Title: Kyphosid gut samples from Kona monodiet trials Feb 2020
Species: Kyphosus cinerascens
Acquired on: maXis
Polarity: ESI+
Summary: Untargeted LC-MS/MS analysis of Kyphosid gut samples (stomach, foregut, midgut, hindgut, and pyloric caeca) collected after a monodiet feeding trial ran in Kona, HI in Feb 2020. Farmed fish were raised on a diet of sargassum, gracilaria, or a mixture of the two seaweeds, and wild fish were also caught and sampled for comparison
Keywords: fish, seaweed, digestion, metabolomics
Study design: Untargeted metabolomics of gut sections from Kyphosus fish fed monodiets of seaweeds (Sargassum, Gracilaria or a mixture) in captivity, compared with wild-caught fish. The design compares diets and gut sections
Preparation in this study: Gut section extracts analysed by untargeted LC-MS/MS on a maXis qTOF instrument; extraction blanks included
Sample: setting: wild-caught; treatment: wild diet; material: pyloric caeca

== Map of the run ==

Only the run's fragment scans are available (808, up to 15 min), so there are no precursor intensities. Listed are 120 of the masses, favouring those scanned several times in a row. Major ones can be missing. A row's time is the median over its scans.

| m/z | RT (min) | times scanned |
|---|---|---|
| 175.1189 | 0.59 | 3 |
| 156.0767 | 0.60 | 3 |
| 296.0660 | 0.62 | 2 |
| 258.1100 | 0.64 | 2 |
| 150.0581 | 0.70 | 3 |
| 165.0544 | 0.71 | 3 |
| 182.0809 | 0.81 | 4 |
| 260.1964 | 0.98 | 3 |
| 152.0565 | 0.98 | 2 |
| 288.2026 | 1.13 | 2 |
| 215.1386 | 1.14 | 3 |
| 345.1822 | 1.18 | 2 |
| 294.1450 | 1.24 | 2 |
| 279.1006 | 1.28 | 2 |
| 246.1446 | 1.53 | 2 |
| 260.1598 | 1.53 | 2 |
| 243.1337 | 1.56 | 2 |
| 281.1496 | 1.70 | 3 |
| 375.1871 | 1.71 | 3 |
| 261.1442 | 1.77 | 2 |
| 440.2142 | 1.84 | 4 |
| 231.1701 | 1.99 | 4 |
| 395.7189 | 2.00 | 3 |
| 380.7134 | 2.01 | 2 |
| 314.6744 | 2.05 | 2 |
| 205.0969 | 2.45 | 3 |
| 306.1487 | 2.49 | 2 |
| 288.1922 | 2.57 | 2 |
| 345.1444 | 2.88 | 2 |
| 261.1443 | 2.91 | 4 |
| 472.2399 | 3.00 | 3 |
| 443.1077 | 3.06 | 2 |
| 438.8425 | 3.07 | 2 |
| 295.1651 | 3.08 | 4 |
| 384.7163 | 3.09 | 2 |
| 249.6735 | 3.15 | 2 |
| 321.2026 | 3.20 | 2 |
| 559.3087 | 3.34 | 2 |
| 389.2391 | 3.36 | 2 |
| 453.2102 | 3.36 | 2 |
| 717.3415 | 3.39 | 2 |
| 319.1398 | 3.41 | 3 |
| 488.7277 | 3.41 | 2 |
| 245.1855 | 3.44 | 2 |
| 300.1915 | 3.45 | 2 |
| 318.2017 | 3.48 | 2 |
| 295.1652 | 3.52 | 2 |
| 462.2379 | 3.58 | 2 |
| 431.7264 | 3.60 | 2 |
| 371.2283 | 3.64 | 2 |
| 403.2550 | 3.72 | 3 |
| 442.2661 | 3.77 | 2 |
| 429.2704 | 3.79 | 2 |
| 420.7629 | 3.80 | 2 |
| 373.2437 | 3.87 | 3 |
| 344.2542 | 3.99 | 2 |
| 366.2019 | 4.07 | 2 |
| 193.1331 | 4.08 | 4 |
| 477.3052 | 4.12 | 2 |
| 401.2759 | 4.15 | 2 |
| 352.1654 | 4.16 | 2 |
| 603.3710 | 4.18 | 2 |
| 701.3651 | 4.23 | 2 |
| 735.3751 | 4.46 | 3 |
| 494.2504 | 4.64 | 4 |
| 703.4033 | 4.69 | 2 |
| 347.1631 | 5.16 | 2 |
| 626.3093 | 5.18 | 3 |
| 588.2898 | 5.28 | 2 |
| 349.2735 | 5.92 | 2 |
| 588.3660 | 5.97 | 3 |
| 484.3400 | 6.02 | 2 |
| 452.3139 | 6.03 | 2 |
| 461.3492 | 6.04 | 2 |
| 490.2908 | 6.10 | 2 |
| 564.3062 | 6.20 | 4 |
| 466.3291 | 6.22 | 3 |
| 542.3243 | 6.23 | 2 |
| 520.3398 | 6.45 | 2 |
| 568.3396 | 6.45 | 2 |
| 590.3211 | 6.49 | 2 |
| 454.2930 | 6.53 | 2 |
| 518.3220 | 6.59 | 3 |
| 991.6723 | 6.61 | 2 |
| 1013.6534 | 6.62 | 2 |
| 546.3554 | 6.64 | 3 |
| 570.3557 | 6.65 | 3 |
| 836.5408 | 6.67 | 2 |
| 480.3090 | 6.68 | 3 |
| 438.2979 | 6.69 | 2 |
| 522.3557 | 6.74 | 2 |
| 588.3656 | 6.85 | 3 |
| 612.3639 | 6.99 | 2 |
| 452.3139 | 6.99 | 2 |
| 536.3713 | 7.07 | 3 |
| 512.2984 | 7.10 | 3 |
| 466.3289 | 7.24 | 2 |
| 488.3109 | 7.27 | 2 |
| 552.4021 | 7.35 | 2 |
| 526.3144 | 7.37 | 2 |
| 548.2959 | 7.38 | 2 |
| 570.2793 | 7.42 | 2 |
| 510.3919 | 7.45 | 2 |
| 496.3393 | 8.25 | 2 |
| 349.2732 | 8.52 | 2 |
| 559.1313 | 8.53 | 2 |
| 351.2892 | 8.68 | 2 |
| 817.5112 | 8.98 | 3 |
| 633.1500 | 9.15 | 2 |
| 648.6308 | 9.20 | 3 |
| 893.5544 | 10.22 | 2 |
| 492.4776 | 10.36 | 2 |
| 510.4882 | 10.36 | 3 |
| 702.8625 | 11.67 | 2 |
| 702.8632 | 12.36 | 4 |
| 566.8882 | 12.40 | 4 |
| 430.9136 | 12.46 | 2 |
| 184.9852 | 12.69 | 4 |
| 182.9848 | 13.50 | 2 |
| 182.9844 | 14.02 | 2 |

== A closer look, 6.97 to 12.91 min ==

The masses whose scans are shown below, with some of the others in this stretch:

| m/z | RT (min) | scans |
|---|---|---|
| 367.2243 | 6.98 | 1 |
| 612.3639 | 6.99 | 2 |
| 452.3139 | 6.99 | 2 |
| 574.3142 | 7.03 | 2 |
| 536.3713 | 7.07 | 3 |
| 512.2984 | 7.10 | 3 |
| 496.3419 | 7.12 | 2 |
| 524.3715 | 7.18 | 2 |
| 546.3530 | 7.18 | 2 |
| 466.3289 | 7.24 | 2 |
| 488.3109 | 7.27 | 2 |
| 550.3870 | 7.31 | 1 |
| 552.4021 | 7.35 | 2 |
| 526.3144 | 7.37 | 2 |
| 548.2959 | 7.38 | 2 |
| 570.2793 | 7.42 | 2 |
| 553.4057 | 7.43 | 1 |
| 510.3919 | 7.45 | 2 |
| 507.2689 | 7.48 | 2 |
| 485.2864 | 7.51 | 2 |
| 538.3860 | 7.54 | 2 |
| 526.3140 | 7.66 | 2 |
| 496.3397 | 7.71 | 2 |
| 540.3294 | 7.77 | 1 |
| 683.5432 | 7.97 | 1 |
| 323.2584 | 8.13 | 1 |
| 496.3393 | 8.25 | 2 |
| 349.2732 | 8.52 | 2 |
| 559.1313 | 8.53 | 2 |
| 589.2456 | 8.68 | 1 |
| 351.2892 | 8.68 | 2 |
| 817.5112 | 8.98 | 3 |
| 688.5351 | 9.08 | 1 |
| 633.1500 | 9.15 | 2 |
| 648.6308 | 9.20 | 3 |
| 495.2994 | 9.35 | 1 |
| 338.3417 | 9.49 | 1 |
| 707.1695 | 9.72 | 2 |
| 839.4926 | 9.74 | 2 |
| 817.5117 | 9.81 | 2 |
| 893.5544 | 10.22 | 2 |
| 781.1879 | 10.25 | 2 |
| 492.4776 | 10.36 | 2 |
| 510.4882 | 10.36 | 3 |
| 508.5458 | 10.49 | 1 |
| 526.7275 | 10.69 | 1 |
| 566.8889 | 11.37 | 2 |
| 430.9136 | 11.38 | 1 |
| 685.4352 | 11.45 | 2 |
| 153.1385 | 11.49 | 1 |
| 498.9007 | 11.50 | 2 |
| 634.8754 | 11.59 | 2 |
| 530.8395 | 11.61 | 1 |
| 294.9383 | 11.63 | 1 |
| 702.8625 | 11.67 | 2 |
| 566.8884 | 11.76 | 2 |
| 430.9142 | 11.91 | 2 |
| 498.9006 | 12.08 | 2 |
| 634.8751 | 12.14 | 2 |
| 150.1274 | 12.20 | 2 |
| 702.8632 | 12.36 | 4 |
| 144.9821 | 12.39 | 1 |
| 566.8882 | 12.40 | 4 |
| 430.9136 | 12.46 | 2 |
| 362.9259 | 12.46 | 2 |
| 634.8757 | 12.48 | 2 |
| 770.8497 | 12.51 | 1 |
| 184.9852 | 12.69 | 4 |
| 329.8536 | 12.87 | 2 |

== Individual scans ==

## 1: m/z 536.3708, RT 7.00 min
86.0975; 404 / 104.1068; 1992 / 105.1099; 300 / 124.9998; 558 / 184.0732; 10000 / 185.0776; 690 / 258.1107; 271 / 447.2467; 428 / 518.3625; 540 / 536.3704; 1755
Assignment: [M+H]+ of LPC 19:1, C27H54NO7P (rule-based lipid annotation).
Annotated peaks:
86.0975 C5H12N+
104.1068 C5H14NO+
124.9998 C2H6O4P+
184.0732 C5H15NO4P+
518.3625 C27H53NO6P+
536.3704 C27H55NO7P+ precursor

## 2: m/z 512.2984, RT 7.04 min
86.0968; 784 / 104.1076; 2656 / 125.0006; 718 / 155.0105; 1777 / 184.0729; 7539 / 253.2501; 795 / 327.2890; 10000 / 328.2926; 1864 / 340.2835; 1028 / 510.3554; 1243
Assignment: Likely the lipid LPS 17:0 (C23H46NO9P, [M+H]+). (p = 0.73).
Annotated peaks:
86.0968 C5H12N+
104.1076 C5H14NO+
125.0006 C2H6O4P+
155.0105 C3H8O5P+
184.0729 C5H15NO4P+
327.2890 C20H39O3+

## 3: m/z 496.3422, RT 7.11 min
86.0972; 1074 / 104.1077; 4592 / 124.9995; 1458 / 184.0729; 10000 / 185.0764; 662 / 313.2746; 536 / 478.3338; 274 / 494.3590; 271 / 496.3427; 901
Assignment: Ion formula C24H51NO7P+; adduct and structure open. (p = 0.99).
Annotated peaks:
86.0972 C5H12N+
104.1077 C5H14NO+
124.9995 C2H6O4P+
184.0729 C5H15NO4P+
313.2746 C19H37O3+
496.3427 C24H51NO7P+ precursor

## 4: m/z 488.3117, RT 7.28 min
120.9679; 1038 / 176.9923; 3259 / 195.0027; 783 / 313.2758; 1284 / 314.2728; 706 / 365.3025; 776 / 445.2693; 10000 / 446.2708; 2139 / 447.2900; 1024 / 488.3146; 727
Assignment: Likely the lipid LPE O-18:1 (C23H48NO6P, [M+Na]+). (p = 0.72).
Annotated peaks:
120.9679 C2H2O4P+
176.9923 C3H7NaO5P+
195.0027 C3H9NaO6P+
313.2758 C22H35N+•
365.3025 C21H42NaO3+
445.2693 C21H43NaO6P+
488.3146 C23H48NNaO6P+ precursor

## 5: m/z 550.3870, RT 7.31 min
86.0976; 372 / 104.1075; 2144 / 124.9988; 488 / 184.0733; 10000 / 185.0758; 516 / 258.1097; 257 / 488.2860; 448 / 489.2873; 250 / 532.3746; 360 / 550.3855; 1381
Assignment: [M+H]+ of LPC 20:1, C28H56NO7P (rule-based lipid annotation). Double-bond position and branching are not determined.
Annotated peaks:
104.1075 C5H14NO+
184.0733 C5H15NO4P+
550.3855 C28H57NO7P+ precursor

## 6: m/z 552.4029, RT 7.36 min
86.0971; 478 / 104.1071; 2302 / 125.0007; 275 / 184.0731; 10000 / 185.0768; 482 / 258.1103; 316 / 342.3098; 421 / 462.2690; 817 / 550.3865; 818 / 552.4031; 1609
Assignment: Fragments are those of a lysophosphatidylcholine. Mass fits LPC 20:0, C28H58NO7P, as [M+H]+.
Annotated peaks:
86.0971 C5H12N+
104.1071 C5H14NO+
184.0731 C5H15NO4P+
552.4031 C28H59NO7P+ precursor

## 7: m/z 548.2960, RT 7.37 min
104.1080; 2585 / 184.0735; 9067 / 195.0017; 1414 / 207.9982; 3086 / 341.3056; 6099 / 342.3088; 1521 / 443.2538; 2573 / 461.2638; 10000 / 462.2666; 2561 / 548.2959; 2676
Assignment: Ion formula C24H48NNaO9P+; adduct and structure open. (p = 1.00).
Annotated peaks:
104.1080 C5H14NO+
207.9982 C3H8NNaO6P+
341.3056 C21H41O3+
443.2538 C21H41NaO6P+
461.2638 C21H43NaO7P+
548.2959 C24H48NNaO9P+ precursor

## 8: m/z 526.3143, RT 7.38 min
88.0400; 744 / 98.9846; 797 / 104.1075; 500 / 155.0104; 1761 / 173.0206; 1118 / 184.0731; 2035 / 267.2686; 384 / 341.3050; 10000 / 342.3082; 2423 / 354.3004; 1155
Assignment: Tentative: LPS 18:0 (C24H48NO9P, [M+H]+).
Annotated peaks:
98.9846 H4O4P+
104.1075 C5H14NO+
155.0104 C3H8O5P+
173.0206 C3H10O6P+
184.0731 C5H15NO4P+
267.2686 C18H35O+
341.3050 C21H41O3+
354.3004 C21H40NO3+

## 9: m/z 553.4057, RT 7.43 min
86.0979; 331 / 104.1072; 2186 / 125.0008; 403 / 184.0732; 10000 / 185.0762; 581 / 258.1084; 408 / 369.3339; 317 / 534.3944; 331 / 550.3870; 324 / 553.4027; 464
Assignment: Likely the lipid PC O-20:0 (C28H58NO7P, [M+H]+). The selected precursor is its M+1 isotope peak. (p = 0.78)

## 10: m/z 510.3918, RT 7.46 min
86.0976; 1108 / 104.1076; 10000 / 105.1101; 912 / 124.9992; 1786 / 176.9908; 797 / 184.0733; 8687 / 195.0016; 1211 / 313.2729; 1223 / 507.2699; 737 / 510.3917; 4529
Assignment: Likely the lipid LPC O-18:0 (C26H56NO6P, [M+H]+). (p = 0.75).
Annotated peaks:
104.1076 C5H14NO+
124.9992 C2H6O4P+
184.0733 C5H15NO4P+
313.2729 C19H37O3+
510.3917 C26H57NO6P+ precursor

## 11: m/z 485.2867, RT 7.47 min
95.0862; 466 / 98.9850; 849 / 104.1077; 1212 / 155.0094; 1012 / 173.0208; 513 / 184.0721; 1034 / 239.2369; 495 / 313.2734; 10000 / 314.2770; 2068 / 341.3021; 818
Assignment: Likely the lipid LPG 16:0 (C22H45O9P, [M+H]+). This scan alone may not settle the call. (p = 0.80).
Annotated peaks:
95.0862 C7H11+
98.9850 H4O4P+
173.0208 C3H10O6P+
239.2369 C16H31O+
313.2734 C19H37O3+

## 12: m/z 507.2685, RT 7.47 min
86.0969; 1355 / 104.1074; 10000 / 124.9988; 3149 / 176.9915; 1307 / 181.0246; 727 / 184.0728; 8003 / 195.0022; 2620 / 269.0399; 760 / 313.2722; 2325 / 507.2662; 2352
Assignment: Elutes with scan 11, and together they fit one molecule, C22H45O9P, as [M+H]+ there and [M+Na]+ here. Going by this scan only: Small ions: 104.1074 C5H14NO+, 86.0969 C5H12N+.

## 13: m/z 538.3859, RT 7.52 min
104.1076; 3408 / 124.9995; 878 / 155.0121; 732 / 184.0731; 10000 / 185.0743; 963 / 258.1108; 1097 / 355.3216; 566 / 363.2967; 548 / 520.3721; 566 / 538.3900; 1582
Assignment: Fragments are those of a lysophosphatidylcholine. Mass fits LPC 19:0, C27H56NO7P, as [M+H]+. The spectrum gives chain length, not branching or attachment site.
Annotated peaks:
104.1076 C5H14NO+
124.9995 C2H6O4P+
184.0731 C5H15NO4P+
258.1108 C8H21NO6P+
355.3216 C22H43O3+
538.3900 C27H57NO7P+ precursor

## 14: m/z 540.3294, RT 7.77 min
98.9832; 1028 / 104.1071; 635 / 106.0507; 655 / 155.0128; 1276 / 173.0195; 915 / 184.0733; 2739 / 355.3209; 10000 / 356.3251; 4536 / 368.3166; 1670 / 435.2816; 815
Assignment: Likely the lipid LPS 19:0 (C25H50NO9P, [M+H]+). (p = 0.90).
Annotated peaks:
104.1071 C5H14NO+
106.0507 C3H8NO3+
184.0733 C5H15NO4P+
355.3209 C22H43O3+
368.3166 C22H42NO3+

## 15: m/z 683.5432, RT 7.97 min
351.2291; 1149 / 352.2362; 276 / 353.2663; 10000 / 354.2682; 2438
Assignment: Ion formula C38H76NaO8+; adduct and structure open. (p = 0.95).
Annotated peaks:
353.2663 C19H38NaO4+

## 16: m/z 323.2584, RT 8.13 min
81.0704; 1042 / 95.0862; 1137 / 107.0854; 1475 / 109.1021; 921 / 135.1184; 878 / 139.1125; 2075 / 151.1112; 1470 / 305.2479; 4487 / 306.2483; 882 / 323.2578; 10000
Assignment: Likely formula C20H34O3 ([M+H]+, ion C20H35O3+). (p = 0.97).
Annotated peaks:
81.0704 C6H9+
95.0862 C7H11+
107.0854 C8H11+
109.1021 C8H13+
139.1125 C9H15O+
151.1112 C10H15O+
305.2479 C20H33O2+
323.2578 C20H35O3+ precursor
Ranked candidates for C20H34O3 [M+H]+:
CCCc1oc(CCCCCCCCCCC(=O)O)c(C)c1C 0.47
CC1=C(CCC(C)CCCC(C)CC(=O)O)C(C)(C)CCC1=O 0.04
something else 0.49

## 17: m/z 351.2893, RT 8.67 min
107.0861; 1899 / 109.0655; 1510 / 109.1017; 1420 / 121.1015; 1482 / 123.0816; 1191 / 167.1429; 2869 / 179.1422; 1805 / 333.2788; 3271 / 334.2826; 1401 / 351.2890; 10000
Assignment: Tentatively 3,4-Dimethyl-5-pentyl-2-furanundecanoic acid, CCCCCc1oc(CCCCCCCCCCC(=O)O)c(C)c1C or a related isomer (C22H38O3, [M+H]+). (p = 0.52).
Annotated peaks:
107.0861 C8H11+
109.0655 C7H9O+
109.1017 C8H13+
121.1015 C9H13+
123.0816 C8H11O+
167.1429 C11H19O+
333.2788 C22H37O2+
351.2890 C22H39O3+ precursor
Ranked candidates for C22H38O3 [M+H]+:
3,4-Dimethyl-5-pentyl-2-furanundecanoic acid, CCCCCc1oc(CCCCCCCCCCC(=O)O)c(C)c1C 0.41
11-(5-hexyl-4-methylfuran-2-yl)undecanoic acid, CCCCCCc1oc(CCCCCCCCCCC(=O)O)cc1C 0.04
something else 0.55

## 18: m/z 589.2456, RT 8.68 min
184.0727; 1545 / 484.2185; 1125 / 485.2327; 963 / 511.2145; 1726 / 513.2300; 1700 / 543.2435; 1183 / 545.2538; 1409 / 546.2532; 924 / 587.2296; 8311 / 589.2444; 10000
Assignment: Ion formula probably C35H33N4O5+.

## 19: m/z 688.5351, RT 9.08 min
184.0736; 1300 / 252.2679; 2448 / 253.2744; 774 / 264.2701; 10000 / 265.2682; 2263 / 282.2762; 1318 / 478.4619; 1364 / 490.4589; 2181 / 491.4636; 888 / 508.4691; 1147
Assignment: Ion formula C38H74NO9+; adduct and structure open.

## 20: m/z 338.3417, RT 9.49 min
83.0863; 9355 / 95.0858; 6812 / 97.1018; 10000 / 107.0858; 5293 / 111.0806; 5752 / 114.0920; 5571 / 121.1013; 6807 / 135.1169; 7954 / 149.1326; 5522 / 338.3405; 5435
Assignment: Likely formula C22H43NO ([M+H]+, ion C22H44NO+). (p = 0.98).
Annotated peaks:
83.0863 C6H11+
95.0858 C7H11+
97.1018 C7H13+
107.0858 C8H11+
111.0806 C7H11O+
114.0920 C6H12NO+
121.1013 C9H13+
135.1169 C10H15+
149.1326 C11H17+
338.3405 C22H44NO+ precursor

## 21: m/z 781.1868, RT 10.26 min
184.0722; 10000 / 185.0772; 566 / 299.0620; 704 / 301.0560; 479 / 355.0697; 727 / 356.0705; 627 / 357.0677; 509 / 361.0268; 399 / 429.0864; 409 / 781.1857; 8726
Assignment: Likely siloxane background ion. This scan alone may not settle the call. (p = 0.93)

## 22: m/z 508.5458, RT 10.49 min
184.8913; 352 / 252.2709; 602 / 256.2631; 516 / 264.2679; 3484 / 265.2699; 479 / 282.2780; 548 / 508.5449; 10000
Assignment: Tentative formulas, best first: C34H70NO+ 0.60. Top candidate: [M+H]+ of C34H69NO. Assuming C34H70NO+: assigned ions: 264.2679 C18H34N+, 256.2631 C16H34NO+.

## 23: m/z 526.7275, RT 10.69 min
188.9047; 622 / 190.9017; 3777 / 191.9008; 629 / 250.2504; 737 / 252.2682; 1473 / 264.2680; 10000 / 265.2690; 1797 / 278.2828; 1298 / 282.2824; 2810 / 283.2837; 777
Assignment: Likely inorganic or metal-containing ion. This scan alone may not settle the call. (p = 0.78)

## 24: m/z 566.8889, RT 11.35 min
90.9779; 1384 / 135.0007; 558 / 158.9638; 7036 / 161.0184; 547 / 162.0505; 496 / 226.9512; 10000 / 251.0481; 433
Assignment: Likely salt cluster ion. (p = 0.80)

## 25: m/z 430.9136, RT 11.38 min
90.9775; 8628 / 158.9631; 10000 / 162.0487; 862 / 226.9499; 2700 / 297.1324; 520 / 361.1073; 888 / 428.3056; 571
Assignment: Likely salt cluster ion. (p = 0.84)

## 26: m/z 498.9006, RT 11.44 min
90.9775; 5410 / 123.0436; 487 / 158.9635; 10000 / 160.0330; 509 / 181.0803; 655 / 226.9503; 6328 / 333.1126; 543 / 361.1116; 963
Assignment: Likely salt cluster ion. (p = 0.96)

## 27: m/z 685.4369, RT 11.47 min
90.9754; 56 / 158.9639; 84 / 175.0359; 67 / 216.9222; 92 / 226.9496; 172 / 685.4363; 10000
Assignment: Ion formula probably C42H63NaO4P+. Another ion of the same compound would help confirm this.

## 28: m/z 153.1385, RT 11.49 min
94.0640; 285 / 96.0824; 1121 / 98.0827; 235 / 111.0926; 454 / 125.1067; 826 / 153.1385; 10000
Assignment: Ion formula C9H17N2+; adduct and structure open.

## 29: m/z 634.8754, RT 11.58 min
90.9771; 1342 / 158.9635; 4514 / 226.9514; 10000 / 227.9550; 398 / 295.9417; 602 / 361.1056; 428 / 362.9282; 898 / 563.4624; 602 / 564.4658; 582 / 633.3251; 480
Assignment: Likely salt cluster ion. (p = 0.80)

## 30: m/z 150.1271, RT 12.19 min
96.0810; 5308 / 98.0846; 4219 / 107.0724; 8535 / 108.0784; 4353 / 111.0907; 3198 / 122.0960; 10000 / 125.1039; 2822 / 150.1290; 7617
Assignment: Ion formula C10H16N+; adduct and structure open. (p = 1.00).
Annotated peaks:
96.0810 C6H10N+
107.0724 C7H9N+•
122.0960 C8H12N+
150.1290 C10H16N+ precursor

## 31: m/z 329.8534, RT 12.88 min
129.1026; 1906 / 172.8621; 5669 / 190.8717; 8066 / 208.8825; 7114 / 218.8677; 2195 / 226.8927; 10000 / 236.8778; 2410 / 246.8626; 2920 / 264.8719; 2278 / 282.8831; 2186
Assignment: Likely inorganic or metal-containing ion. (p = 0.80)

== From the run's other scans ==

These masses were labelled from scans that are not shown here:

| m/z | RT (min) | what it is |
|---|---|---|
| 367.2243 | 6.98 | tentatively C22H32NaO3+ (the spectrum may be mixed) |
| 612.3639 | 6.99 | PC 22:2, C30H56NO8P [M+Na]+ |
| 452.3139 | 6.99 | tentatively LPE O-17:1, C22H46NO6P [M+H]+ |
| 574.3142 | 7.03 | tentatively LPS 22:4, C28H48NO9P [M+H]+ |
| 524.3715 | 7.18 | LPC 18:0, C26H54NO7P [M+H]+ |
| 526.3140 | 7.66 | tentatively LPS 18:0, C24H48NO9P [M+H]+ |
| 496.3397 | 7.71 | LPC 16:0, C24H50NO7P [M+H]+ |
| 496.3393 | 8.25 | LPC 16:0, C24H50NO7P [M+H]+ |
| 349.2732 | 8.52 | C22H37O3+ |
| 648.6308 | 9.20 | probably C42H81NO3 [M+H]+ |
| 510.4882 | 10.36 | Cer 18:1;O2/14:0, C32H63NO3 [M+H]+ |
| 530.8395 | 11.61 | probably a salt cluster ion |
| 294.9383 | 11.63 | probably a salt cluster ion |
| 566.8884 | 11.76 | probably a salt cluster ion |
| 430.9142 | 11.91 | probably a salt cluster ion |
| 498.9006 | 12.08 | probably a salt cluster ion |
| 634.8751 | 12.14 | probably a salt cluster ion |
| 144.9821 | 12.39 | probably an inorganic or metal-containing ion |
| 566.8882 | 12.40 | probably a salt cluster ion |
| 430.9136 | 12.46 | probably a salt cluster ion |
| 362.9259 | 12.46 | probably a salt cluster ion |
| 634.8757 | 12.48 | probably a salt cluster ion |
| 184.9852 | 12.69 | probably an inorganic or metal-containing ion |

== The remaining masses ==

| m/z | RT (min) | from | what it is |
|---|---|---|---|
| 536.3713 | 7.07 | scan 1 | LPC 19:1, C27H54NO7P [M+H]+ |
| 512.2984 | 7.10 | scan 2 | likely LPS 17:0, C23H46NO9P [M+H]+ |
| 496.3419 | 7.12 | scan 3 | C24H51NO7P+ |
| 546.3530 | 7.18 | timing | probably [M+Na]+ of the molecule that gives 524.3715 (LPC 18:0) |
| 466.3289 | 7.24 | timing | probably [M+H]+ of the molecule that gives 488.3109 (likely LPE O-18:1) |
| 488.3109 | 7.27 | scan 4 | likely LPE O-18:1, C23H48NO6P [M+Na]+ |
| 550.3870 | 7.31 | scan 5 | LPC 20:1, C28H56NO7P [M+H]+ |
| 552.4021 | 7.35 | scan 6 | LPC 20:0, C28H58NO7P [M+H]+ |
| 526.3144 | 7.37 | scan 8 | tentatively LPS 18:0 or an isomer, C24H48NO9P [M+H]+ |
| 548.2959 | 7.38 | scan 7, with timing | probably [M+Na]+ of the molecule that gives 526.3144 (tentatively LPS 18:0 or an isomer) |
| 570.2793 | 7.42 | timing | probably [M+2Na-H]+ of the molecule that gives 526.3144 (tentatively LPS 18:0 or an isomer) |
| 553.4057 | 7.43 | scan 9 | perhaps an isotope peak of C28H59NO7P+ |
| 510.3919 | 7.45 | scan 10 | likely LPC O-18:0, C26H56NO6P [M+H]+ |
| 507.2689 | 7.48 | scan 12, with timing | probably [M+Na]+ of the molecule that gives 485.2864 (likely LPG 16:0) |
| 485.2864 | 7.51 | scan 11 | likely LPG 16:0, C22H45O9P [M+H]+ |
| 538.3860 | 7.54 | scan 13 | LPC 19:0, C27H56NO7P [M+H]+ |
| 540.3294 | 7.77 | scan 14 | likely LPS 19:0, C25H50NO9P [M+H]+ |
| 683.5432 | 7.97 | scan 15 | C38H76NaO8+ |
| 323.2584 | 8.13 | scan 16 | probably C20H34O3 [M+H]+ |
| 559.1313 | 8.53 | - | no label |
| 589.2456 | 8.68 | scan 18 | tentatively C35H33N4O5+ |
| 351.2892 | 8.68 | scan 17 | tentatively 3,4-Dimethyl-5-pentyl-2-furanundecanoic acid or an isomer, C22H38O3 [M+H]+ |
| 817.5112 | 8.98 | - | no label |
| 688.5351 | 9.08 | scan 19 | probably C38H74NO9+ |
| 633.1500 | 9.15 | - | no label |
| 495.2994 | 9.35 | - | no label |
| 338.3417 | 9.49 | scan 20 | probably C22H43NO [M+H]+ |
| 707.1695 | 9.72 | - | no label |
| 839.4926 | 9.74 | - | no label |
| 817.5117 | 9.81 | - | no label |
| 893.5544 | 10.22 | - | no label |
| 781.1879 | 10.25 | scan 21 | probably a siloxane background ion |
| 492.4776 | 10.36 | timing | probably [M+H-H2O]+ of the molecule that gives 510.4882 (Cer 18:1;O2/14:0) |
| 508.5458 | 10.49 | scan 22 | no label |
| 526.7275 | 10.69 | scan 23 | probably an inorganic or metal-containing ion |
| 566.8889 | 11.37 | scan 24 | probably a salt cluster ion |
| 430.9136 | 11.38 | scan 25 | probably a salt cluster ion |
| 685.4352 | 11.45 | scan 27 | tentatively C42H63NaO4P+ |
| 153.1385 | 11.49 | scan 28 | probably C9H17N2+ |
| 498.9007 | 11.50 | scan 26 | probably a salt cluster ion |
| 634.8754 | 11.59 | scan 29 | probably a salt cluster ion |
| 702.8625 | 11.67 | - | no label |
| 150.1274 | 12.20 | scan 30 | C10H16N+ |
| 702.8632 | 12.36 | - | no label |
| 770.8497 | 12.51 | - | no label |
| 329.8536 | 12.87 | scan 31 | probably an inorganic or metal-containing ion |

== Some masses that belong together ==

- At 7.18 min, 2 masses probably come from one molecule, LPC 18:0 (C26H54NO7P): 524.3715 [M+H]+ and 546.3530 [M+Na]+.
- At 7.27 min, 2 masses probably come from one molecule, likely LPE O-18:1 (C23H48NO6P): 488.3109 [M+Na]+ and 466.3289 [M+H]+.
- At 7.37 min, 3 masses probably come from one molecule, tentatively LPS 18:0 or an isomer (C24H48NO9P): 526.3144 [M+H]+, 548.2959 [M+Na]+ and 570.2793 [M+2Na-H]+.
- At 7.51 min, 2 masses probably come from one molecule, likely LPG 16:0 (C22H45O9P): 485.2864 [M+H]+ and 507.2689 [M+Na]+.
- At 10.36 min, 2 masses probably come from one molecule, Cer 18:1;O2/14:0 (C32H63NO3): 510.4882 [M+H]+ and 492.4776 [M+H-H2O]+.